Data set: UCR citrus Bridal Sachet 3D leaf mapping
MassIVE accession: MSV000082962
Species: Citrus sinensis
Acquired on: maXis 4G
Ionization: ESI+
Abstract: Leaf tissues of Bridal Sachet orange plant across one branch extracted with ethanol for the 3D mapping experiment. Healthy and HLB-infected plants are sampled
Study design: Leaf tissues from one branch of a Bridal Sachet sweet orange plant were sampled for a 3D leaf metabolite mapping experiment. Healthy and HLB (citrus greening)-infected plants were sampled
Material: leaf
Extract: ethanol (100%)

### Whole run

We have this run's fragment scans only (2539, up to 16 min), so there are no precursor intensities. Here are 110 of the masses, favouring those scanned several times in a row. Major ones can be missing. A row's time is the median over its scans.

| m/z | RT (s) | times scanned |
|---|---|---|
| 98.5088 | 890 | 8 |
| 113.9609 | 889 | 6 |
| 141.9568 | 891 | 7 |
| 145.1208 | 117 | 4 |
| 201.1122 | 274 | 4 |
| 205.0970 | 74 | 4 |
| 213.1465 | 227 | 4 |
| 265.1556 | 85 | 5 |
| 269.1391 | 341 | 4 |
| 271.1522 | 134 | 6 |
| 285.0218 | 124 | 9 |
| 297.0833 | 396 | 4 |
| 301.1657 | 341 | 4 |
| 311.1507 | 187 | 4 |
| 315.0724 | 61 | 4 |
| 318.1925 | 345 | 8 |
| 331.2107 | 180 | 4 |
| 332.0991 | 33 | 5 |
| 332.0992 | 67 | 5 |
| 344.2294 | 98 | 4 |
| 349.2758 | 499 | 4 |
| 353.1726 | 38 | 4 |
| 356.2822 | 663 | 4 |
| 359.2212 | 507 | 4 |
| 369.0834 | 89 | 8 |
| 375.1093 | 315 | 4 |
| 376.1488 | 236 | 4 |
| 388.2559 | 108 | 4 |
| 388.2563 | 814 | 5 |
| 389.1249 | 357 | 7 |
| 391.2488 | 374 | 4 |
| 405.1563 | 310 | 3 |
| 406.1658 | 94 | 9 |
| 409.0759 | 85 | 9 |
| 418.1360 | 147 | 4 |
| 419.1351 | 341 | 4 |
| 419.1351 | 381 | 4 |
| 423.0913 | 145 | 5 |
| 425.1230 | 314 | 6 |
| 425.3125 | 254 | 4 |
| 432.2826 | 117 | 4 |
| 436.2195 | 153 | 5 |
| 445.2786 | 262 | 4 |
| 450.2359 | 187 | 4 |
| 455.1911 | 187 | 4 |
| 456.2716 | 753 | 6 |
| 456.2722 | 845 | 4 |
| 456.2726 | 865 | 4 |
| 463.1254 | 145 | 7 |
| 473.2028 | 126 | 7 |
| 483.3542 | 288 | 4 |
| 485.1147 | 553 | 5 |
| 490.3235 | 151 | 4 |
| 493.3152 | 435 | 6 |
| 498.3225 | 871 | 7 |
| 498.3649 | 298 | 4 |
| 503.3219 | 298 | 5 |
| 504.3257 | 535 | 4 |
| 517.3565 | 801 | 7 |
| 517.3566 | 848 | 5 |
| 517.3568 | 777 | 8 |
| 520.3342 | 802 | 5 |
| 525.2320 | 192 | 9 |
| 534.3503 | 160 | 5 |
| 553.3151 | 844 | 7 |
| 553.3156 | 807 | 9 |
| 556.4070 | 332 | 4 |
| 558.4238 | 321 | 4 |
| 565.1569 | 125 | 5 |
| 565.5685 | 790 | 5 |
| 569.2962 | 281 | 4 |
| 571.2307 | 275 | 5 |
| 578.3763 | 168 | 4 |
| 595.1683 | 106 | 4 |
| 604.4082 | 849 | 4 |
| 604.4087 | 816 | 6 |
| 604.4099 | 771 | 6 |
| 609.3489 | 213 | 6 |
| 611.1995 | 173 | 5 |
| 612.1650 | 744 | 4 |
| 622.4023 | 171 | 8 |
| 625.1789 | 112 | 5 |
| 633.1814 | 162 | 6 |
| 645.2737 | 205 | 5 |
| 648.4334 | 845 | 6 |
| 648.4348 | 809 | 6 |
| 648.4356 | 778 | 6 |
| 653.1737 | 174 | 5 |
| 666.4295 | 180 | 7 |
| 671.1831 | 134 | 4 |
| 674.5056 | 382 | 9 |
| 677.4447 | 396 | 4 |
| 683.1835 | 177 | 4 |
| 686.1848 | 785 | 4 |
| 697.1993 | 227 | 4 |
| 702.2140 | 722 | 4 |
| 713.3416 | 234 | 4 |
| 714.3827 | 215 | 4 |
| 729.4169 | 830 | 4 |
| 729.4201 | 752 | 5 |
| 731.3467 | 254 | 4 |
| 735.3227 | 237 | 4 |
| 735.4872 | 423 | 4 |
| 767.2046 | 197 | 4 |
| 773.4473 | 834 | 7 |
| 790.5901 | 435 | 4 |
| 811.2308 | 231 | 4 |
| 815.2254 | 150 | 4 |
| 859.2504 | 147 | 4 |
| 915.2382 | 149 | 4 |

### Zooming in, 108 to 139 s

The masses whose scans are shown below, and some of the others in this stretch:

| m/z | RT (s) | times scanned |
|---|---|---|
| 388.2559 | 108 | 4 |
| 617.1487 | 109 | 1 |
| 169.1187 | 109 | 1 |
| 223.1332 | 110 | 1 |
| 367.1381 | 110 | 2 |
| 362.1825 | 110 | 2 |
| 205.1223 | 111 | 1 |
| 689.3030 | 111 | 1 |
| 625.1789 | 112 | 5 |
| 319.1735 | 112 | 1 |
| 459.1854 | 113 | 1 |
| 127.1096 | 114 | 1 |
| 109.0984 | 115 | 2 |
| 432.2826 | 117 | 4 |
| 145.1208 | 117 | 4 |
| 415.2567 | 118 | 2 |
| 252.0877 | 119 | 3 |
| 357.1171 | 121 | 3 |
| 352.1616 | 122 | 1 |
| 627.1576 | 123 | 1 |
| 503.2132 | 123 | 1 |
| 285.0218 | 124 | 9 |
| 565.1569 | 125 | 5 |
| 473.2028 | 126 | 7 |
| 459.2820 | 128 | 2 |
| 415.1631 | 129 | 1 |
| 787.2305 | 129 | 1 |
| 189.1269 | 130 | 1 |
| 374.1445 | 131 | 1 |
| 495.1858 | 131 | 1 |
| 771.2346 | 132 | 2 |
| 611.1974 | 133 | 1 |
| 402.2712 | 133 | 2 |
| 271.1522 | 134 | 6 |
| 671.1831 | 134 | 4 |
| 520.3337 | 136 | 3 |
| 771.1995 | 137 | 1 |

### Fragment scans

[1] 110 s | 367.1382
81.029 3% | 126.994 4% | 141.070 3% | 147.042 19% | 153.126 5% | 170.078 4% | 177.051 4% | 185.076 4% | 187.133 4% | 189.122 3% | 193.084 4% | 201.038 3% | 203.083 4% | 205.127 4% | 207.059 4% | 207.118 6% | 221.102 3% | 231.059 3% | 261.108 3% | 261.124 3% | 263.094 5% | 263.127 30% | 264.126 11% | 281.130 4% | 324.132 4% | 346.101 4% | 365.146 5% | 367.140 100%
Neutral losses: HNCO to 324.132. Low-mass fragments fit 141.070 C11H9+. No formula scored well. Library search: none.

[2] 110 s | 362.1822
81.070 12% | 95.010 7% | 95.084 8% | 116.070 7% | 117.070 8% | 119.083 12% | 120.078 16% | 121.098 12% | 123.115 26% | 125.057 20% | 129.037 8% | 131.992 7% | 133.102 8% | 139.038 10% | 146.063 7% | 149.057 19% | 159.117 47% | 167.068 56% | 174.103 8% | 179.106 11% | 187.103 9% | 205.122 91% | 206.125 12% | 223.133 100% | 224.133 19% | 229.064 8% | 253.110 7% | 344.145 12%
C16H28NO8+; most likely C16H24O8 as [M+NH4]+. No structure assigned. A better scan would help confirm this. Confidence 0.81.
Peak assignments: 223.133 C13H19O3+; 205.122 C13H17O2+; 179.106 C11H15O2+; 167.068 C9H11O3+; 159.117 C12H15+; 139.038 C7H7O3+; 133.102 C10H13+; 123.115 C9H15+; 117.070 C9H9+; 95.084 C7H11+; 81.070 C6H9+

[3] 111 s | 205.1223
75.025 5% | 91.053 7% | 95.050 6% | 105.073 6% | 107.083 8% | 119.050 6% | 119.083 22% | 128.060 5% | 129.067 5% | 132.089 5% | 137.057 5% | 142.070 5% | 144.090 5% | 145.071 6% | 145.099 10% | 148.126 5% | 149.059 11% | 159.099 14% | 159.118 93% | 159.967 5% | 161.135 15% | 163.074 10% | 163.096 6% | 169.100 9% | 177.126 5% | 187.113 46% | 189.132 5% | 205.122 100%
C13H17O2+; most likely C13H16O2 as [M+H]+. No structure assigned.

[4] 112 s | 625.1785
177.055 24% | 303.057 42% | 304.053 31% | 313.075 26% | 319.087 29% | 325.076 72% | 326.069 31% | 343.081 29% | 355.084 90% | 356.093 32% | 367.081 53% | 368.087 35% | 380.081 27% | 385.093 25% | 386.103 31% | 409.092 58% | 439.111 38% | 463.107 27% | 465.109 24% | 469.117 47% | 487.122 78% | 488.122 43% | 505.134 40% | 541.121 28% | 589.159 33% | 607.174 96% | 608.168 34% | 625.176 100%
Best ion formula, uncertain: C28H33O16+. Confidence 0.83.
Peak assignments: 625.176 C28H33O16+ precursor; 541.121 C23H25O15+ (C5H8O lost); 505.134 C24H25O12+; 487.122 C24H23O11+; 469.117 C17H25O15+; 463.107 C18H23O14+; 367.081 C20H15O7+; 355.084 C12H19O12+; 343.081 C18H15O7+; 325.076 C11H17O11+; 319.087 C9H19O12+; 313.075 C10H17O11+; 303.057 C8H15O12+; 177.055 C10H9O3+

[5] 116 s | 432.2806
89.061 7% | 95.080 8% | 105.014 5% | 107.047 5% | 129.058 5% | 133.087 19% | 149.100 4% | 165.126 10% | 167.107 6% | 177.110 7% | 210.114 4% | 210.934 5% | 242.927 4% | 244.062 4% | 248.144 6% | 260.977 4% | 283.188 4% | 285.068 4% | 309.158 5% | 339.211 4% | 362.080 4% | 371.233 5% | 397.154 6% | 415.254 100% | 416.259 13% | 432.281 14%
[M+NH4]+ of C18H38O10, probably Nonaethylene glycol, OCCOCCOCCOCCOCCOCCOCCOCCOCCO. A better scan would help confirm this. Confidence 0.81.
Peak assignments: 432.281 C18H42NO10+ precursor; 415.254 C18H39O10+ (NH3 lost); 283.188 C16H27O4+; 177.110 C8H17O4+ from *CCOCCOCCOCCO; 167.107 C10H15O2+; 165.126 C11H17O+
Ranked candidates for C18H38O10 [M+NH4]+: Nonaethylene glycol, OCCOCCOCCOCCOCCOCCOCCOCCOCCO, p=0.81; something else, p=0.19

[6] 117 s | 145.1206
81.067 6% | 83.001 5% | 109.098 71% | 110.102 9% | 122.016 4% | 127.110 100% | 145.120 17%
Neutral losses: H2O to 127.110, 2 H2O to 109.098. No formula scored well. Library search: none.

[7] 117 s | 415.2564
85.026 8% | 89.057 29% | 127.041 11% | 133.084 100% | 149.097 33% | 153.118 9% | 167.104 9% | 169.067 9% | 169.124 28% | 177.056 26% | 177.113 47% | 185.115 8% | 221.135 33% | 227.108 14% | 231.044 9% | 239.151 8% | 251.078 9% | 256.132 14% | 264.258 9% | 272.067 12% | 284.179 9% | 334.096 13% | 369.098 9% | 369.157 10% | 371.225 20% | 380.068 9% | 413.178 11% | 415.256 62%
Elutes with scan 5, and together they fit one molecule, C18H38O10, as [M+NH4]+ there and [M+H]+ here. So this ion is probably C18H39O10+.

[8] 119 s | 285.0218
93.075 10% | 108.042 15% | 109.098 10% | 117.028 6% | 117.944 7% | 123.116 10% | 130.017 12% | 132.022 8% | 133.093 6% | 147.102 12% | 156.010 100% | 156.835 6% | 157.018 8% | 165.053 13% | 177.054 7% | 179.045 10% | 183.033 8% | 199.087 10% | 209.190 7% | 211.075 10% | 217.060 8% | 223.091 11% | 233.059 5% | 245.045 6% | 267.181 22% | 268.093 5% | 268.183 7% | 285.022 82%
Tentatively Sulfaclozine, Nc1ccc(S(=O)(=O)Nc2cncc(Cl)n2)cc1 (C10H9ClN4O2S, [M+H]+). Confidence 0.58. Class: Benzene and substituted derivatives.
Peak assignments: 285.022 C10H10ClN4O2S+ precursor; 157.018 C4H5N4OS+; 156.010 C6H6NO2S+
Ranked candidates for C10H9ClN4O2S [M+H]+: Sulfaclozine, Nc1ccc(S(=O)(=O)Nc2cncc(Cl)n2)cc1, p=0.58; Sulfachloropyridazine, Nc1ccc(S(=O)(=O)Nc2ccc(Cl)nn2)cc1, p=0.33; something else, p=0.09

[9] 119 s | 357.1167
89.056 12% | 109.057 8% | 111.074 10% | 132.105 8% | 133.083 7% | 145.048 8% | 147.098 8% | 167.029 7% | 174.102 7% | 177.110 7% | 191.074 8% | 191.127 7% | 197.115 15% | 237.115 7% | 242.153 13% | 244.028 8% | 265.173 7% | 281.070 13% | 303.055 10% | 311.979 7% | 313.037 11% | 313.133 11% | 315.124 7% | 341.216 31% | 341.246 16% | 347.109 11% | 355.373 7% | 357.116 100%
Ion formula C14H22NaO9+; adduct and structure open. Another ion of the same compound would help confirm this.

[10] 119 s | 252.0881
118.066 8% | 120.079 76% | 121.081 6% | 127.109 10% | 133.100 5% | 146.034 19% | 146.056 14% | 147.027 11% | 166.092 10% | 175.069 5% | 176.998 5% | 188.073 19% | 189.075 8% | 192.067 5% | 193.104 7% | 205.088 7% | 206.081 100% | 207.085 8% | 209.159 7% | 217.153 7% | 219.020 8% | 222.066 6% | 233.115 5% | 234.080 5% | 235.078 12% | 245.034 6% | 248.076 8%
Best ion formula, uncertain: C12H14NO5+.

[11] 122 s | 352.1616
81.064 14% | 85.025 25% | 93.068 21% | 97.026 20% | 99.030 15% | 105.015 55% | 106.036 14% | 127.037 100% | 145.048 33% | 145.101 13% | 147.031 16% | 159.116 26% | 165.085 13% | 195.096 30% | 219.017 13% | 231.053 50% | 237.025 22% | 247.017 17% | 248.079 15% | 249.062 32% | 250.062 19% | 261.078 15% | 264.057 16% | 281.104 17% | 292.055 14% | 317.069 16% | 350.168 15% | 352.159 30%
Ion formula C14H26NO9+; adduct and structure open. A better scan would help confirm this. Much of the strong signal is not assigned to this ion.

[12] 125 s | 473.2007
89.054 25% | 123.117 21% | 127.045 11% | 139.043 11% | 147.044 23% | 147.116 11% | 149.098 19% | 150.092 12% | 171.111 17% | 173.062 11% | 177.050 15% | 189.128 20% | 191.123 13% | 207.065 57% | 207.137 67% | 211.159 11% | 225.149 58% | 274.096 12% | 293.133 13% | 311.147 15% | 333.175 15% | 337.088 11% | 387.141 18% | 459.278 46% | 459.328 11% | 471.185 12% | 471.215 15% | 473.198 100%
Best ion formula, uncertain: C22H33O11+.

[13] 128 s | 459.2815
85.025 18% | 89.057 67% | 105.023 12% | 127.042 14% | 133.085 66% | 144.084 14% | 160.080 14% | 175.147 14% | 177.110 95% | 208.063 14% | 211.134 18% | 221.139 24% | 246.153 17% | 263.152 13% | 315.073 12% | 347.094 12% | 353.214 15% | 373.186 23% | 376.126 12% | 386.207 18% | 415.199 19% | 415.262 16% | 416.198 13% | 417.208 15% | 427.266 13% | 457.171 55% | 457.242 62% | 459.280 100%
[M+H]+ of C20H42O11, probably decaethylene glycol, OCCOCCOCCOCCOCCOCCOCCOCCOCCOCCO.

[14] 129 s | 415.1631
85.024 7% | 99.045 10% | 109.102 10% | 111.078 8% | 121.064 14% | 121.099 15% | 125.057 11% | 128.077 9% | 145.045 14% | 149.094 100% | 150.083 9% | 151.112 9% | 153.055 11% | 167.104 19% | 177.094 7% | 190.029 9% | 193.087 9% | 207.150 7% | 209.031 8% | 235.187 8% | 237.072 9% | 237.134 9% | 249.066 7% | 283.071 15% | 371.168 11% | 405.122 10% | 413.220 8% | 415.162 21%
Low-mass fragments fit 109.102 C8H13+, 99.045 C5H7O2+. No formula scored well. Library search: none.

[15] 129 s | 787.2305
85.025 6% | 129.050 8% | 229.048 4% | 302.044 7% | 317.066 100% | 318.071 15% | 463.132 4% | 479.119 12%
C34H43O21+; most likely C34H42O21 as [M+H]+. No structure assigned. Confidence 0.99. Class: Flavonoids.
Peak assignments: 463.132 C15H27O16+; 317.066 C16H13O7+; 229.048 C13H9O4+
Ranked candidates for C34H42O21 [M+H]+: COc1cc(-c2oc3cc(O)cc(O)c3c(=O)c2OC2OC(COC3OC(C)C(O)C(O)C3O)C(O)C(O)C2OC2OC(CO)C(O)C(O)C2O)ccc1O, p=0.08; COc1cc(-c2oc3cc(O)cc(O)c3c(=O)c2OC2OC(COC3OC(C)C(O)C(OC4OC(CO)C(O)C(O)C4O)C3O)C(O)C(O)C2O)ccc1O, p=0.05; something else, p=0.87

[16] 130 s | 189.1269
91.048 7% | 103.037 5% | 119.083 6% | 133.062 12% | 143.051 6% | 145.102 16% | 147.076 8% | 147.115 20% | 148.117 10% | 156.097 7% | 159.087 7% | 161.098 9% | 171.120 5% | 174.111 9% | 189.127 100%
Best ion formula, uncertain: C13H17O+.

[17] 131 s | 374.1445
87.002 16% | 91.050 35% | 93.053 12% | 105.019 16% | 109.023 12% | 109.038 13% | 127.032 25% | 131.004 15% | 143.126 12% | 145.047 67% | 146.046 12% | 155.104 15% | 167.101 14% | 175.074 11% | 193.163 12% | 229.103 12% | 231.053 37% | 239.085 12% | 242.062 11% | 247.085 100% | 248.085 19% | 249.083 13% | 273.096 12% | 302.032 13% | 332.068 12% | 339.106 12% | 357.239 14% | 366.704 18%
Ion formula C16H24NO9+; adduct and structure open. A better scan would help confirm this. Much of the strong signal is not assigned to this ion.

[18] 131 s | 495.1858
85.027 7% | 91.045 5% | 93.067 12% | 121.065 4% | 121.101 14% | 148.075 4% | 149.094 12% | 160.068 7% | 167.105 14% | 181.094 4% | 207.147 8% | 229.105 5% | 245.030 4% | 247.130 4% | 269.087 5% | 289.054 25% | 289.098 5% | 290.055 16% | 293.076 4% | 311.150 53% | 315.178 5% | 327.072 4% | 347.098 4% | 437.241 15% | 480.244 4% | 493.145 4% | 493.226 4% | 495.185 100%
Best ion formula, uncertain: C24H31O11+. Confidence 0.59.
Peak assignments: 495.185 C24H31O11+ precursor; 347.098 C14H19O10+; 327.072 C14H15O9+; 315.178 C16H27O6+; 311.150 C16H23O6+; 289.054 C11H13O9+; 269.087 C9H17O9+; 247.130 C15H19O3+; 245.030 C9H9O8+; 229.105 C11H17O5+; 167.105 C10H15O2+; 149.094 C10H13O+; 121.101 C9H13+; 121.065 C8H9O+; 85.027 C4H5O2+

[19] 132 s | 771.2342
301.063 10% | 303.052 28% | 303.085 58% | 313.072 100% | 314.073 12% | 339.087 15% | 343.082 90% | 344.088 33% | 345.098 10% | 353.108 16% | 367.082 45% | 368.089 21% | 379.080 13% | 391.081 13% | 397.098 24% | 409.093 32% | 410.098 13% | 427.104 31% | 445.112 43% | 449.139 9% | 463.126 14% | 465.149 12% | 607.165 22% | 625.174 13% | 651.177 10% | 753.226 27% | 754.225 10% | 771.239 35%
Tentatively 7-O-[alpha-rhamnosyl-(1->2)-glucosyl]isoscoparin, COc1cc(-c2cc(=O)c3c(O)c(C4OC(CO)C(O)C(O)C4O)c(OC4OC(CO)C(O)C(O)C4OC4OC(C)C(O)C(O)C4O)cc3o2)ccc1O or a related isomer (C34H42O20, [M+H]+). Confidence 0.52. Class: Flavonoids.
Peak assignments: 771.239 C34H43O20+ precursor; 753.226 C34H41O19+ (H2O lost); 651.177 C26H35O19+; 625.174 C28H33O16+; 465.149 C26H25O8+; 449.139 C22H25O10+; 445.112 C22H21O10+; 391.081 C22H15O7+; 379.080 C21H15O7+; 367.082 C20H15O7+; 353.108 C13H21O11+; 343.082 C18H15O7+; 339.087 C19H15O6+; 303.085 C16H15O6+; 303.052 C15H11O7+

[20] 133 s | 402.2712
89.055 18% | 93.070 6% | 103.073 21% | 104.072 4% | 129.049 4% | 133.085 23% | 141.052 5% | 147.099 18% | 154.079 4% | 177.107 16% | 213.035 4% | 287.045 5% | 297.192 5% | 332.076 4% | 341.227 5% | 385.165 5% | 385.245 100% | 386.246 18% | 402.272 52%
Tentatively COCCOCCOCCOCCOCCOCCOCCOCCO (C17H36O9, [M+NH4]+). A better scan would help confirm this. Confidence 0.62.
Peak assignments: 402.272 C17H40NO9+ precursor; 385.245 C17H37O9+ (NH3 lost); 133.085 C6H13O3+; 93.070 C7H9+
Ranked candidates for C17H36O9 [M+NH4]+: COCCOCCOCCOCCOCCOCCOCCOCCO, p=0.62; something else, p=0.38

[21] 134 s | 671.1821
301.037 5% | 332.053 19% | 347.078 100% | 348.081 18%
C29H35O18+; most likely C29H34O18 as [M+H]+. No structure assigned. Confidence 0.98. Class: Flavonoids.
Peak assignments: 347.078 C17H15O8+; 301.037 C8H13O12+
Ranked candidates for C29H34O18 [M+H]+: COc1cc(-c2oc3cc(O)c(OC)c(O)c3c(=O)c2OC2OC(COC3OC(CO)C(O)C(O)C3O)C(O)C(O)C2O)ccc1O, p=0.08; Limocitrin 3-O-sophoroside, COc1cc(-c2oc3c(OC)c(O)cc(O)c3c(=O)c2OC2OC(CO)C(O)C(O)C2OC2OC(CO)C(O)C(O)C2O)ccc1O, p=0.03; COc1cc(-c2oc3c(OC)c(O)cc(O)c3c(=O)c2OC2OC(COC3OC(CO)C(O)C(O)C3O)C(O)C(O)C2O)ccc1O (in silico), p=0.03; something else, p=0.86

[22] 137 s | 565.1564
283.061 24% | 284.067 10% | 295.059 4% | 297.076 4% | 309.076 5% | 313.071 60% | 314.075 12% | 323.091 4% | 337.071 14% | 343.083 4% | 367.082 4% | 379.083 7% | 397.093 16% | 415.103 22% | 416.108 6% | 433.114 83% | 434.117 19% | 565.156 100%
C26H29O14+; most likely C26H28O14 as [M+H]+. No structure assigned. Confidence 1.00.
Peak assignments: 565.156 C26H29O14+ precursor; 433.114 C21H21O10+; 379.083 C14H19O12+; 337.071 C19H13O6+; 323.091 C19H15O5+; 313.071 C17H13O6+; 309.076 C18H13O5+; 297.076 C17H13O5+; 295.059 C17H11O5+; 283.061 C16H11O5+
Ranked candidates for C26H28O14 [M+H]+: Isovitexin 2''-O-arabinoside, O=c1cc(-c2ccc(O)cc2)oc2cc(O)c(C3OC(CO)C(O)C(O)C3OC3OCC(O)C(O)C3O)c(O)c12, p=0.10; O=c1cc(-c2ccc(O)cc2)oc2c(C3OC(CO)C(O)C(O)C3OC3OCC(O)C(O)C3O)c(O)cc(O)c12, p=0.06; O=c1cc(-c2ccc(O)cc2)oc2c(C3OC(CO)C(O)C(O)C3OC3OC(CO)C(O)C3O)c(O)cc(O)c12, p=0.04; something else, p=0.80

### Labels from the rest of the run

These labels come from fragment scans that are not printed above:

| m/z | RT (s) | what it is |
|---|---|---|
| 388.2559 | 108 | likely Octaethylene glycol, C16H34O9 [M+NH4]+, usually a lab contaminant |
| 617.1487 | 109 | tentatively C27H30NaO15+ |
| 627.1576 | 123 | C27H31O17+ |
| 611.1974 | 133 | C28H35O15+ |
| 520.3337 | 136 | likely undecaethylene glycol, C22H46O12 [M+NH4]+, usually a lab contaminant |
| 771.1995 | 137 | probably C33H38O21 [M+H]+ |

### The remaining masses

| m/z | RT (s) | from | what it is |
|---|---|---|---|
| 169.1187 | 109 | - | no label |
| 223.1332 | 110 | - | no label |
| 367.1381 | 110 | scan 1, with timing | probably [M+Na]+ of the molecule that gives 362.1825 (C16H24O8) |
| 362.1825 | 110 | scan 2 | probably C16H24O8 [M+NH4]+ |
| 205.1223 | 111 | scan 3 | probably C13H16O2 [M+H]+ |
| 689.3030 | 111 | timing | probably [2M+H]+ of the molecule that gives 362.1825 (C16H24O8) |
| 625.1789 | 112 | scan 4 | tentatively C28H33O16+ |
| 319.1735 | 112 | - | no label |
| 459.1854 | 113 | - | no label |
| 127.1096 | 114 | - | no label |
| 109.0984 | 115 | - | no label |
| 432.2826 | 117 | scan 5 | likely Nonaethylene glycol, C18H38O10 [M+NH4]+, usually a lab contaminant |
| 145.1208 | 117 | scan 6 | no label |
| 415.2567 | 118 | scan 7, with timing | probably [M+H]+ of the molecule that gives 432.2826 (likely Nonaethylene glycol), usually a lab contaminant |
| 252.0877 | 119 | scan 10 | tentatively C12H14NO5+ |
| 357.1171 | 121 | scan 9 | probably C14H22NaO9+ |
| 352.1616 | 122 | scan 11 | probably C14H26NO9+ (the spectrum may be mixed) |
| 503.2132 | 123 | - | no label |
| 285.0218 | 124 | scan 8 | tentatively Sulfaclozine, C10H9ClN4O2S [M+H]+, often an added standard |
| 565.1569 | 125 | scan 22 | probably C26H28O14 [M+H]+ |
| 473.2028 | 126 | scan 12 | tentatively C22H33O11+ |
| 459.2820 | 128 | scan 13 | likely decaethylene glycol, C20H42O11 [M+H]+, usually a lab contaminant |
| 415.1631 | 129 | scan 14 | no label |
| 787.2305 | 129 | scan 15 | probably C34H42O21 [M+H]+ |
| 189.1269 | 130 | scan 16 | tentatively C13H17O+ |
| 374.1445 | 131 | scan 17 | probably C16H24NO9+ (the spectrum may be mixed) |
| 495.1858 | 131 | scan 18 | tentatively C24H31O11+ |
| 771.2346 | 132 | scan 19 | tentatively 7-O-[alpha-rhamnosyl-(1->2)-glucosyl]isoscoparin or an isomer, C34H42O20 [M+H]+ |
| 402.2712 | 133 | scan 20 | tentatively COCCOCCOCCOCCOCCOCCOCCOCCO, C17H36O9 [M+NH4]+, usually a lab contaminant |
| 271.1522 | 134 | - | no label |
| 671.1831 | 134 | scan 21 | probably C29H34O18 [M+H]+ |

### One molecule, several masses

- At 110 s, 3 masses probably come from one molecule, C16H24O8: 362.1825 [M+NH4]+, 367.1381 [M+Na]+ and 689.3030 [2M+H]+.
- At 117 s, 2 masses probably come from one molecule, likely Nonaethylene glycol (C18H38O10), usually a lab contaminant: 432.2826 [M+NH4]+ and 415.2567 [M+H]+.